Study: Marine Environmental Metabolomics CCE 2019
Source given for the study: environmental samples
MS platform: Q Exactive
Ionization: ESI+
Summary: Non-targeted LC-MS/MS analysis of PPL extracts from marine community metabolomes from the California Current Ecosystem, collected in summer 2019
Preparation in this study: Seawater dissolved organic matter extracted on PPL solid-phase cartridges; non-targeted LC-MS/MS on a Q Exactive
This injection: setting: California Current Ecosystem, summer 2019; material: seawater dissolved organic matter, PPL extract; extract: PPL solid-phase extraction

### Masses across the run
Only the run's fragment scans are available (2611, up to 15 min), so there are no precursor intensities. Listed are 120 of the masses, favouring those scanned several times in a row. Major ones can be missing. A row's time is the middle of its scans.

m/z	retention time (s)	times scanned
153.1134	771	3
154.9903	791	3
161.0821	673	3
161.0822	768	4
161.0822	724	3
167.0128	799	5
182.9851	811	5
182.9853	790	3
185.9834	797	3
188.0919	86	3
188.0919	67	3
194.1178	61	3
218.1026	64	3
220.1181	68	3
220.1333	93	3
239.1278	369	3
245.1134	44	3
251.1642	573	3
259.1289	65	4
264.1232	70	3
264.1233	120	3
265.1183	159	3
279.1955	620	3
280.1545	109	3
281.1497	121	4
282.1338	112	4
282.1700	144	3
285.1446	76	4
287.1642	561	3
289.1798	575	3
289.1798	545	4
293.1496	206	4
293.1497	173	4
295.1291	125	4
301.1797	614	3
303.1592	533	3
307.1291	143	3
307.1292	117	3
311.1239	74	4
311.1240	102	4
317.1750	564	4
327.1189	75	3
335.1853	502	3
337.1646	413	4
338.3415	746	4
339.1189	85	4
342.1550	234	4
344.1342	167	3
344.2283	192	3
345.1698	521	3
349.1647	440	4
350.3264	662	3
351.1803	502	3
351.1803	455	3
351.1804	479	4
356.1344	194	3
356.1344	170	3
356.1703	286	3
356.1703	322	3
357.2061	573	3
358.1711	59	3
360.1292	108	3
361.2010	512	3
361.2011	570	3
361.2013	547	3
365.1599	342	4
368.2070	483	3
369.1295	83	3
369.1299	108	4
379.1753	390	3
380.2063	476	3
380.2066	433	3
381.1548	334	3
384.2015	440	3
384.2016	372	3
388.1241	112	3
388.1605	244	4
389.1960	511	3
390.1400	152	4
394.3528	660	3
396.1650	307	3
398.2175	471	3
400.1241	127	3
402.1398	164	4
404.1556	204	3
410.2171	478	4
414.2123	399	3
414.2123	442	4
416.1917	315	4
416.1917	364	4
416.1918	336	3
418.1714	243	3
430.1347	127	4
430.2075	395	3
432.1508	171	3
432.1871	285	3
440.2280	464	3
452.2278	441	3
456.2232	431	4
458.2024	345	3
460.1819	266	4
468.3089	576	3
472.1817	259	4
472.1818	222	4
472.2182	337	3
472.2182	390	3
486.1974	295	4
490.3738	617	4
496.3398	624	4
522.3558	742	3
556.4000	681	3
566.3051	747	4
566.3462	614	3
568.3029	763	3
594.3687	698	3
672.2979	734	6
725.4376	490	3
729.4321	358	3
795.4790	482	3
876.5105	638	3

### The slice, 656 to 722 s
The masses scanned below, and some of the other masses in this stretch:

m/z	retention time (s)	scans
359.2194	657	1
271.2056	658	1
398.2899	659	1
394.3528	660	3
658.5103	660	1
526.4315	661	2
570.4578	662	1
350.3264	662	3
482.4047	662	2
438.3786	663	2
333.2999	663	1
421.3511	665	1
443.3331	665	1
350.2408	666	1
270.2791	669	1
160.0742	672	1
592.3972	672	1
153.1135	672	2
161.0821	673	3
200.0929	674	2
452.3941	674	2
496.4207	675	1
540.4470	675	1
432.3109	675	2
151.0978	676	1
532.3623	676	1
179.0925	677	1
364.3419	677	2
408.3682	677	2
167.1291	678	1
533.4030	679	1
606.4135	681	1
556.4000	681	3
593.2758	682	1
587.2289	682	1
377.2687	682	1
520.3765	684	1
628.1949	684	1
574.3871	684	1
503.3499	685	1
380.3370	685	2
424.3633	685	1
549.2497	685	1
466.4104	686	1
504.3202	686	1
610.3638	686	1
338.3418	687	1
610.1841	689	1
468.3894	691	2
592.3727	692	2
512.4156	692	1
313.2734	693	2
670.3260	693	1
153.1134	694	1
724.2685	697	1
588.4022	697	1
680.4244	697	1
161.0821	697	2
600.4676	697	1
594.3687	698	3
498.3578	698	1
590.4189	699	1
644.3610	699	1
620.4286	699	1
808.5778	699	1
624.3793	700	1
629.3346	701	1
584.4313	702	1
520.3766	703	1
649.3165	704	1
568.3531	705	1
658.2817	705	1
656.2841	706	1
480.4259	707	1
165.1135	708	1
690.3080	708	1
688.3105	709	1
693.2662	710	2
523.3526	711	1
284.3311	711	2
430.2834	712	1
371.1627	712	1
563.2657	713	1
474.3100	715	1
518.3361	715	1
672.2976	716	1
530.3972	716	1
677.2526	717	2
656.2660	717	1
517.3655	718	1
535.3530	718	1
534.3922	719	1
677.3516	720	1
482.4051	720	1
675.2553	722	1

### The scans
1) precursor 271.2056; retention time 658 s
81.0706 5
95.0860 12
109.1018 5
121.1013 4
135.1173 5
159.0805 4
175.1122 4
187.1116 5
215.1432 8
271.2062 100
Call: The ion is C19H27O+.
Fragment ions:
  271.2062 precursor
  215.1432 C15H19O+ (C4H8 lost)
  187.1116 C13H15O+ (C6H12 lost)
  175.1122 C12H15O+ (C7H12 lost)
  159.0805 C11H11O+
  135.1173 C10H15+
  121.1013 C9H13+
  109.1018 C8H13+
  95.0860 C7H11+
  81.0706 C6H9+

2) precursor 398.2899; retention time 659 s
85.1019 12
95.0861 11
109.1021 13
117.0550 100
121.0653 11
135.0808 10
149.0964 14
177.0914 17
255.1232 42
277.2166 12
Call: Ion C22H40NO5+, likely [M+NH4]+ of C22H36O5; structure open.
Fragment ions:
  277.2166 C18H29O2+
  255.1232 C13H19O5+
  177.0914 C11H13O2+
  149.0964 C10H13O+
  135.0808 C9H11O+
  121.0653 C8H9O+
  117.0550 C5H9O3+
  109.1021 C8H13+
  95.0861 C7H11+
  85.1019 C6H13+

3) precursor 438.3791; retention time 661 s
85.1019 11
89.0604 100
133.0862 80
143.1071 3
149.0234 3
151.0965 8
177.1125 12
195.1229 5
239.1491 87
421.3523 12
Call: Ion C23H52NO6+, likely [M+NH4]+ of C23H48O6; structure open. Class: Organooxygen compounds.
Chance of each structure for C23H48O6 [M+NH4]+:
  2-[2-[2-[2-(2-tridecoxyethoxy)ethoxy]ethoxy]ethoxy]ethanol, CCCCCCCCCCCCCOCCOCCOCCOCCOCCO (0.22)
  CCCCCCCCCCCC(C)OCCOCCOCCOCCOCCO (in silico) (0.05)
  none of these (0.73)
Fragment ions:
  239.1491 C10H23O6+
  195.1229 C8H19O5+
  151.0965 C6H15O4+
  85.1019 C6H13+

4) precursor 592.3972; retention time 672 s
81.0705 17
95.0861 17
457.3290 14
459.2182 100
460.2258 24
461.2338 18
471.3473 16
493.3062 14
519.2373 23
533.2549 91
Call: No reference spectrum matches. No confident formula. Fragments with one fitting formula: 95.0861 C7H11+, 81.0705 C6H9+.

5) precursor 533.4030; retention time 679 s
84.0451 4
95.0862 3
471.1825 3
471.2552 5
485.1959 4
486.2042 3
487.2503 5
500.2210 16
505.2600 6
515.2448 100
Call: The ion is C32H54NO5+. The selected precursor is its M+1 isotope peak.

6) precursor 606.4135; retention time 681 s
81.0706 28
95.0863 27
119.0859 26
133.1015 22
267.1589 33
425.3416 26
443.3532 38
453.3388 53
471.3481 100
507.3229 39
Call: Best ion formula, uncertain: C36H57NNaO5+. This ion alone may not settle the call.
Fragment ions:
  471.3481 C30H47O4+
  453.3388 C30H45O3+
  443.3532 C29H47O3+
  425.3416 C27H46NaO2+
  119.0859 C9H11+
  95.0863 C7H11+
  81.0706 C6H9+

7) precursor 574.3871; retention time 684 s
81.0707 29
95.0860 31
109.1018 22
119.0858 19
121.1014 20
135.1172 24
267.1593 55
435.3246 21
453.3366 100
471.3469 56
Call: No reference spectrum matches. No confident formula. Fragments with one fitting formula: 135.1172 C10H15+, 121.1014 C9H13+, 119.0858 C9H11+, 109.1018 C8H13+, 95.0860 C7H11+.

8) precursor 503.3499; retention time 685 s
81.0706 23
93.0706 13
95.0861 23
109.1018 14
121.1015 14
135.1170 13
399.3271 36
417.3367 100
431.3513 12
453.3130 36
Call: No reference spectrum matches. No confident formula. Fragments with one fitting formula: 135.1170 C10H15+, 121.1015 C9H13+, 109.1018 C8H13+, 95.0861 C7H11+, 93.0706 C7H9+, 81.0706 C6H9+.

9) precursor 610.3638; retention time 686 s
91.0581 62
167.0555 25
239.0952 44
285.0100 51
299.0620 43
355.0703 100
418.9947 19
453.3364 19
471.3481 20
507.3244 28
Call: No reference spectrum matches. No confident formula.

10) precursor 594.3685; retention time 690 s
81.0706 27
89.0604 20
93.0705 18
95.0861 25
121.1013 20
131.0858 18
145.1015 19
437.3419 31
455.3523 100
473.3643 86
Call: Best ion formula, uncertain: C26H58NO11S+. The selected precursor is its M+2 isotope peak.

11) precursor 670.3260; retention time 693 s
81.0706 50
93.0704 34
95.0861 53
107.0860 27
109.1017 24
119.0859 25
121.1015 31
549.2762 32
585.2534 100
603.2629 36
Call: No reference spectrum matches. No confident formula. Fragments with one fitting formula: 121.1015 C9H13+, 119.0859 C9H11+, 109.1017 C8H13+, 107.0860 C8H11+, 95.0861 C7H11+, 93.0704 C7H9+, 81.0706 C6H9+.

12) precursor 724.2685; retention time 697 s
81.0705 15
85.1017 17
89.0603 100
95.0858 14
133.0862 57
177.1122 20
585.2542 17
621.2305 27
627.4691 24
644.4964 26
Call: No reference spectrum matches. No confident formula. Fragments with one fitting formula: 95.0858 C7H11+, 89.0603 C4H9O2+, 85.1017 C6H13+, 81.0705 C6H9+. Often a marker: 89.0603 (polyethylene glycol unit); isomers are possible.

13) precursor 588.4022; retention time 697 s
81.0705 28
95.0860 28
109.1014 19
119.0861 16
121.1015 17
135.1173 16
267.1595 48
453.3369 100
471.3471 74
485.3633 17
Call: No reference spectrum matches. No confident formula. Fragments with one fitting formula: 135.1173 C10H15+, 121.1015 C9H13+, 119.0861 C9H11+, 109.1014 C8H13+, 95.0860 C7H11+, 81.0705 C6H9+.

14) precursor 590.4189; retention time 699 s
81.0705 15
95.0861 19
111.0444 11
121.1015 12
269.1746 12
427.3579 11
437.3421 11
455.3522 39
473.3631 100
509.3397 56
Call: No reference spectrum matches. No confident formula. Fragments with one fitting formula: 121.1015 C9H13+, 111.0444 C6H7O2+, 95.0861 C7H11+, 81.0705 C6H9+.

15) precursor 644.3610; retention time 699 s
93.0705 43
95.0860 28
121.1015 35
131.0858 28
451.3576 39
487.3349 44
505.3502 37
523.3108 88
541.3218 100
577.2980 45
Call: Best ion formula, uncertain: C28H50N7O10+. The call may need more than this one scan.
Fragment ions:
  541.3218 C21H45N6O10+
  523.3108 C21H43N6O9+
  131.0858 C10H11+
  121.1015 C9H13+
  95.0860 C7H11+
  93.0705 C7H9+

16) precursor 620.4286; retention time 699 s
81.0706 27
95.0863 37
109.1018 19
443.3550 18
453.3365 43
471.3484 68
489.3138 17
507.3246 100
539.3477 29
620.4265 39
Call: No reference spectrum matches. Ranked ion formulas (unconfirmed): C32H63NO8P+ 0.69. If right, neutral C32H62NO8P, [M+H]+. Assuming C32H63NO8P+: peaks explained: 507.3246 C29H48O5P+, 489.3138 C29H46O4P+, 471.3484 C30H47O4+, 453.3365 C23H50O6P+, 443.3550 C29H47O3+, 109.1018 C8H13+, 95.0863 C7H11+, 81.0706 C6H9+.

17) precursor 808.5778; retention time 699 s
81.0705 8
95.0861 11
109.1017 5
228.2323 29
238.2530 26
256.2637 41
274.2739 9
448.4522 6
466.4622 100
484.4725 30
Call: The ion is C42H82NO13+.

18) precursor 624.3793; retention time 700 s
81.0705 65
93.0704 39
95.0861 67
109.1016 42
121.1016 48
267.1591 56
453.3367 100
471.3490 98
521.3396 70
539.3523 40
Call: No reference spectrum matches. Ranked ion formulas (unconfirmed): C39H50N3O4+ 0.23. Fragments with one fitting formula: 121.1016 C9H13+, 109.1016 C8H13+, 95.0861 C7H11+, 93.0704 C7H9+, 81.0705 C6H9+.

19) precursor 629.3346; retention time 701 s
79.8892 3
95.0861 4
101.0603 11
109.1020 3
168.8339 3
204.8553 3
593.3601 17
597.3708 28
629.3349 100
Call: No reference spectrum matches. No confident formula. Neutral losses: HCl to 593.3601. Fragments with one fitting formula: 109.1020 C8H13+, 101.0603 C5H9O2+, 95.0861 C7H11+.

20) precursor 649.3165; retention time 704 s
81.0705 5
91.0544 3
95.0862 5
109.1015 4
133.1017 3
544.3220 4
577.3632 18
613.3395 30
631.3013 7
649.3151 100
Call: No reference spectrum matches. No confident formula. Fragments with one fitting formula: 109.1015 C8H13+, 95.0862 C7H11+, 91.0544 C7H7+, 81.0705 C6H9+.

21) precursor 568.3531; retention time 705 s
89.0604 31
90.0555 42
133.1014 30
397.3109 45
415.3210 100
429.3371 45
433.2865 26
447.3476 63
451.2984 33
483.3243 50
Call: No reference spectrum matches. No confident formula. Fragments with one fitting formula: 90.0555 C3H8NO2+, 89.0604 C4H9O2+. Often a marker: 89.0604 (polyethylene glycol unit); isomers are possible.

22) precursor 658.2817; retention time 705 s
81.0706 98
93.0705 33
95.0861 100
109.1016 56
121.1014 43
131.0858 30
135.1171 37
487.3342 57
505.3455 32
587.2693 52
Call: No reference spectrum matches. No confident formula. Fragments with one fitting formula: 135.1171 C10H15+, 131.0858 C10H11+, 121.1014 C9H13+, 109.1016 C8H13+, 95.0861 C7H11+, 93.0705 C7H9+, 81.0706 C6H9+.

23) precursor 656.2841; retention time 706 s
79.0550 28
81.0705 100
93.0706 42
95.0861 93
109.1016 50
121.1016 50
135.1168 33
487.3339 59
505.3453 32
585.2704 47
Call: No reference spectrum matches. No confident formula. Fragments with one fitting formula: 121.1016 C9H13+, 109.1016 C8H13+, 95.0861 C7H11+, 93.0706 C7H9+, 81.0705 C6H9+.

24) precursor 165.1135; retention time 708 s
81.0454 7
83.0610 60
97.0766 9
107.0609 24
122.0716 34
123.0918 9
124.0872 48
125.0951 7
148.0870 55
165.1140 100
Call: The ion is C8H13N4+.
Fragment ions:
  165.1140 precursor
  148.0870 C8H10N3+ (NH3 lost)
  124.0872 C6H10N3+ (C2H3N lost)
  123.0918 C7H11N2+ (CH2N2 lost)
  122.0716 C6H8N3+ (C2H5N lost)
  107.0609 C6H7N2+ (C2H6N2 lost)
  97.0766 C5H9N2+ (C3H4N2 lost)
  83.0610 C4H7N2+ (C4H6N2 lost)
  81.0454 C4H5N2+ (C4H8N2 lost)

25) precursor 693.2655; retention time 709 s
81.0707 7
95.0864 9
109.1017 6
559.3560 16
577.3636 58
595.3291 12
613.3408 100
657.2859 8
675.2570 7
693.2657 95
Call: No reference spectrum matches. No confident formula. Fragments with one fitting formula: 109.1017 C8H13+.

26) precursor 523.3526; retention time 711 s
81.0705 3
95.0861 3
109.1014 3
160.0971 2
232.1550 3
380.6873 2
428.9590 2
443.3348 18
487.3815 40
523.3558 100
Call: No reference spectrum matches. No confident formula. Fragments with one fitting formula: 160.0971 C7H14NO3+, 109.1014 C8H13+, 95.0861 C7H11+, 81.0705 C6H9+.

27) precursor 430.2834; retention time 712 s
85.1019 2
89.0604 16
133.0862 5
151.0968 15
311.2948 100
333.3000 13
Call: The ion is C19H44NO7S+.

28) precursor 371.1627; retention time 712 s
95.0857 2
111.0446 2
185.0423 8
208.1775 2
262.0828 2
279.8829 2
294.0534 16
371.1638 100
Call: Likely siloxane background ion. A better scan would help confirm this.

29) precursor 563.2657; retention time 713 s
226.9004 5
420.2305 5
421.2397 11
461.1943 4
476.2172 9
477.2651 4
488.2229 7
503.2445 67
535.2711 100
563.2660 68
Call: Best ion formula, uncertain: C34H35N4O4+. Class: Tetrapyrroles and derivatives.
Chance of each structure for C34H34N4O4 [M+H]+:
  C=CC1=C(C)c2cc3[nH]c(cc4nc(cc5[nH]c(cc1n2)c(C)c5CCC(=O)O)C(CCOC=O)=C4C)c(C)c3C=C (0.20)
  none of these (0.80)
Fragment ions:
  563.2660 precursor
  535.2711 C33H35N4O3+ (CO lost)
  488.2229 C33H30NO3+ (CH5N3O lost)
  420.2305 C25H30N3O3+

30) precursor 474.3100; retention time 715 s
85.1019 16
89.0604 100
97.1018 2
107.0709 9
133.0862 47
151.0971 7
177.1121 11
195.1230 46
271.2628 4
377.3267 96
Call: [M+NH4]+ of C21H44O8S; a weak lead is CCCCCCCCCCCCCOCCOCCOCCOCCOS(=O)(=O)O or something close to it.
Fragment ions:
  377.3267 C21H45O5+ (H3NO3S lost)
  195.1230 C8H19O5+
  177.1121 C8H17O4+
  151.0971 C6H15O4+
  107.0709 C4H11O3+
  89.0604 C4H9O2+
  85.1019 C6H13+

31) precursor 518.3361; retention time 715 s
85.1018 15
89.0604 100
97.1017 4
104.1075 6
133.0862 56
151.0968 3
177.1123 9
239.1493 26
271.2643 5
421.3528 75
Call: [M+NH4]+ of C23H48O9S; probably CCCCCCCCCCCCCOCCOCCOCCOCCOCCOS(=O)(=O)O or a near isomer.
Fragment ions:
  421.3528 C23H49O6+ (H3NO3S lost)
  271.2643 C17H35O2+
  239.1493 C10H23O6+
  177.1123 C8H17O4+
  97.1017 C7H13+
  89.0604 C4H9O2+
  85.1018 C6H13+

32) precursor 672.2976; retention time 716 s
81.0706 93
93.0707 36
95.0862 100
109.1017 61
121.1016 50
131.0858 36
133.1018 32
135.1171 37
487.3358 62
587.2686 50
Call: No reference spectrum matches. No confident formula. Fragments with one fitting formula: 135.1171 C10H15+, 131.0858 C10H11+, 121.1016 C9H13+, 109.1017 C8H13+, 95.0862 C7H11+, 93.0707 C7H9+, 81.0706 C6H9+.

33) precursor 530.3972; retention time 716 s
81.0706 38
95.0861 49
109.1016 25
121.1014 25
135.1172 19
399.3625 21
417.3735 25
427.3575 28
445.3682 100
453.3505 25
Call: Best ion formula, uncertain: C29H57NO5P+.
Fragment ions:
  453.3505 C27H50O3P+ (C2H7NO2 lost)
  427.3575 C29H47O2+
  417.3735 C28H49O2+
  399.3625 C28H47O+
  135.1172 C10H15+
  121.1014 C9H13+
  109.1016 C8H13+
  95.0861 C7H11+
  81.0706 C6H9+

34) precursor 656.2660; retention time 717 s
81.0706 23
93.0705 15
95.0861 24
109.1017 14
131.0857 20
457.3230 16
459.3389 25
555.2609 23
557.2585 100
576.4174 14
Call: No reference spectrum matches. No confident formula. Fragments with one fitting formula: 131.0857 C10H11+, 109.1017 C8H13+, 95.0861 C7H11+, 93.0705 C7H9+, 81.0706 C6H9+.

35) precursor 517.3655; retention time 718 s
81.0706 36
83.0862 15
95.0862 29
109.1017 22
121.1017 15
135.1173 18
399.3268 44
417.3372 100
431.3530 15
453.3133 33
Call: Best ion formula, uncertain: C29H54ClO5+. This ion alone may not settle the call.
Fragment ions:
  431.3530 C28H47O3+
  417.3372 C27H45O3+
  399.3268 C27H43O2+
  135.1173 C10H15+
  121.1017 C9H13+
  109.1017 C8H13+
  95.0862 C7H11+
  83.0862 C6H11+
  81.0706 C6H9+

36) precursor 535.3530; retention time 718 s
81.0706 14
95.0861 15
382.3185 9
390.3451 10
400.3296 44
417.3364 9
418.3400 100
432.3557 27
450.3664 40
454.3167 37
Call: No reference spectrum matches. No confident formula. Fragments with one fitting formula: 95.0861 C7H11+, 81.0706 C6H9+.

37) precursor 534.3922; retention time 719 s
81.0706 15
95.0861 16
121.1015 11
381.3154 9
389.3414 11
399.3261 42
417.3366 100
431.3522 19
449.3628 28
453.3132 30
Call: Ion C29H57ClNO5+, likely [M+NH4]+ of C29H53ClO5; structure open.

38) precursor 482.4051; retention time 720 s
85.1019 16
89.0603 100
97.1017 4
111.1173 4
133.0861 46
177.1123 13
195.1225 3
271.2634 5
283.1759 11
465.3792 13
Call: Ion C25H56NO7+, likely [M+NH4]+ of C25H52O7; structure open.
Fragment ions:
  465.3792 C25H53O7+ (NH3 lost)
  283.1759 C12H27O7+
  97.1017 C7H13+
  85.1019 C6H13+

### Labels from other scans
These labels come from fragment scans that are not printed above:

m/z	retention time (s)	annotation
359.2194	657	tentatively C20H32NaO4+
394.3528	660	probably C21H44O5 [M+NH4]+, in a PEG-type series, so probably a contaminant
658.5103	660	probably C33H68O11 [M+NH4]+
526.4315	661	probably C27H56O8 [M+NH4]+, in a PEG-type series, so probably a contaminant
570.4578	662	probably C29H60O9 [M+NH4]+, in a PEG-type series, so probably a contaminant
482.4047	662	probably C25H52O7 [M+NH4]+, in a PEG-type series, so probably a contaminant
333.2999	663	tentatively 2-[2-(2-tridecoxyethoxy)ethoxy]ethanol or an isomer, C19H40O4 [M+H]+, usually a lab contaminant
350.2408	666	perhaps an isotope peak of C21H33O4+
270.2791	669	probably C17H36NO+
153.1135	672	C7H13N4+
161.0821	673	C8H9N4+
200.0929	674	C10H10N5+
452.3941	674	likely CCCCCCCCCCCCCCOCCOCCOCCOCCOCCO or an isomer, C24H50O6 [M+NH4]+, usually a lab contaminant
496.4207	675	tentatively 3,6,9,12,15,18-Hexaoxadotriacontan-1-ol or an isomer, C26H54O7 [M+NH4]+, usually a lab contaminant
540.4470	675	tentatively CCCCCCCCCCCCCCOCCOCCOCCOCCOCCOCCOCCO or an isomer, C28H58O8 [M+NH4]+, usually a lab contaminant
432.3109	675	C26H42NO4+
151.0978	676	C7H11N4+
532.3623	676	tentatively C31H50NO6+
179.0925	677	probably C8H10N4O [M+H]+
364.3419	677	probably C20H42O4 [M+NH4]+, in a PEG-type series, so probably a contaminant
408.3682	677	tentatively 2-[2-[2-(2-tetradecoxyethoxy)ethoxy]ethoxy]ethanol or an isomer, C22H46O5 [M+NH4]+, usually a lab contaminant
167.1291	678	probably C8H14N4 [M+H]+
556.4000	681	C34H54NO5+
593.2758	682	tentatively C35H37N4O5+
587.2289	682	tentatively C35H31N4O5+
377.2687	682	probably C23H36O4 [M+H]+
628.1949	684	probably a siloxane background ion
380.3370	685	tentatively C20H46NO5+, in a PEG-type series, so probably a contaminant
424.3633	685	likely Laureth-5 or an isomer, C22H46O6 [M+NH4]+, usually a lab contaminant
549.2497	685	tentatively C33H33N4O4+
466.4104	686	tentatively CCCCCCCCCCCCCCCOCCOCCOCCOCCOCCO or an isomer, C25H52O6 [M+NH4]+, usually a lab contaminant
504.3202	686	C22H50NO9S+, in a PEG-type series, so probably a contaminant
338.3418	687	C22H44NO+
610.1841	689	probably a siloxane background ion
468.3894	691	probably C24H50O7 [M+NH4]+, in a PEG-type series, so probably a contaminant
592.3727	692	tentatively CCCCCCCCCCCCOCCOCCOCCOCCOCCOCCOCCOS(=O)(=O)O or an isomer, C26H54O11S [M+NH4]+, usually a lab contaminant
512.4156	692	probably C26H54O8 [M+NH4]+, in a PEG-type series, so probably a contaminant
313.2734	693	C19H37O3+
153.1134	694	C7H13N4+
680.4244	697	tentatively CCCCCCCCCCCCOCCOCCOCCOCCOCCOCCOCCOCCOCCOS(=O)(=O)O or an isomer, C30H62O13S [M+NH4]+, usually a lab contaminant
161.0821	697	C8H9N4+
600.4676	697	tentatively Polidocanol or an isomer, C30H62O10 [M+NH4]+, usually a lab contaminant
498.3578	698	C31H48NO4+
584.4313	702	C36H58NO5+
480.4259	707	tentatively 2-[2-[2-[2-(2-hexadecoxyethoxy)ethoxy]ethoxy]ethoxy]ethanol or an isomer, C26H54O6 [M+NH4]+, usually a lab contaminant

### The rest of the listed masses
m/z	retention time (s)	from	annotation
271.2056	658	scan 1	C19H27O+
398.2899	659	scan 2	probably C22H36O5 [M+NH4]+
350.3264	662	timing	probably [M+NH4]+ of the molecule that gives 333.2999 (tentatively 2-[2-(2-tridecoxyethoxy)ethoxy]ethanol or an isomer), usually a lab contaminant
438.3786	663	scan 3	probably C23H48O6 [M+NH4]+, in a PEG-type series, so probably a contaminant
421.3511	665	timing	probably [M+H]+ of the molecule that gives 438.3786 (C23H48O6), in a PEG-type series, so probably a contaminant
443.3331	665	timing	probably [M+Na]+ of the molecule that gives 438.3786 (C23H48O6), in a PEG-type series, so probably a contaminant
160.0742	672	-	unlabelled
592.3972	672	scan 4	unlabelled
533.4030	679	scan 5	perhaps an isotope peak of C32H54NO5+
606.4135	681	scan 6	tentatively C36H57NNaO5+
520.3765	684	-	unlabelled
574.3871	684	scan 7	unlabelled
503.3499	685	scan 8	unlabelled
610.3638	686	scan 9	unlabelled
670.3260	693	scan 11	unlabelled
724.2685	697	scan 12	unlabelled
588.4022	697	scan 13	unlabelled
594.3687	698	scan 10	perhaps an isotope peak of C26H58NO11S+
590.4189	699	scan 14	unlabelled
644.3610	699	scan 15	tentatively C28H50N7O10+
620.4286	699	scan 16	unlabelled
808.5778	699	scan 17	probably C42H82NO13+
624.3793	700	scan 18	unlabelled
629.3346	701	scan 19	unlabelled
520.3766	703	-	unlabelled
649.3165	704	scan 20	unlabelled
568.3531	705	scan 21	unlabelled
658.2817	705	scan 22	unlabelled
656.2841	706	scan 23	unlabelled
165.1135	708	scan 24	C8H13N4+
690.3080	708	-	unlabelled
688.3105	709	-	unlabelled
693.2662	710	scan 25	unlabelled
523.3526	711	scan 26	unlabelled
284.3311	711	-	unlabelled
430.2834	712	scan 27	probably C19H44NO7S+
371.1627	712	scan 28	probably a siloxane background ion
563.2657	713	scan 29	tentatively C34H35N4O4+
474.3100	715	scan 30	tentatively CCCCCCCCCCCCCOCCOCCOCCOCCOS(=O)(=O)O or an isomer, C21H44O8S [M+NH4]+, usually a lab contaminant
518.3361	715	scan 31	likely CCCCCCCCCCCCCOCCOCCOCCOCCOCCOS(=O)(=O)O or an isomer, C23H48O9S [M+NH4]+, usually a lab contaminant
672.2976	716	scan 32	unlabelled
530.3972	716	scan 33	tentatively C29H57NO5P+
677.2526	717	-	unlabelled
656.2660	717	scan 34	unlabelled
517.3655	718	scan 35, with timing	probably [M+H]+ of the molecule that gives 534.3922 (C29H53ClO5)
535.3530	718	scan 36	unlabelled
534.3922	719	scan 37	probably C29H53ClO5 [M+NH4]+
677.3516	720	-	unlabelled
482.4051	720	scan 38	probably C25H52O7 [M+NH4]+
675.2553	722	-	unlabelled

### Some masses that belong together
- At 663 s, 3 masses probably come from one molecule, C23H48O6, in a PEG-type series, so probably a contaminant: 438.3786 [M+NH4]+, 421.3511 [M+H]+ and 443.3331 [M+Na]+.
- At 663 s, 2 masses probably come from one molecule, tentatively 2-[2-(2-tridecoxyethoxy)ethoxy]ethanol or an isomer (C19H40O4), usually a lab contaminant: 333.2999 [M+H]+ and 350.3264 [M+NH4]+.
- At 719 s, 2 masses probably come from one molecule, C29H53ClO5: 534.3922 [M+NH4]+ and 517.3655 [M+H]+.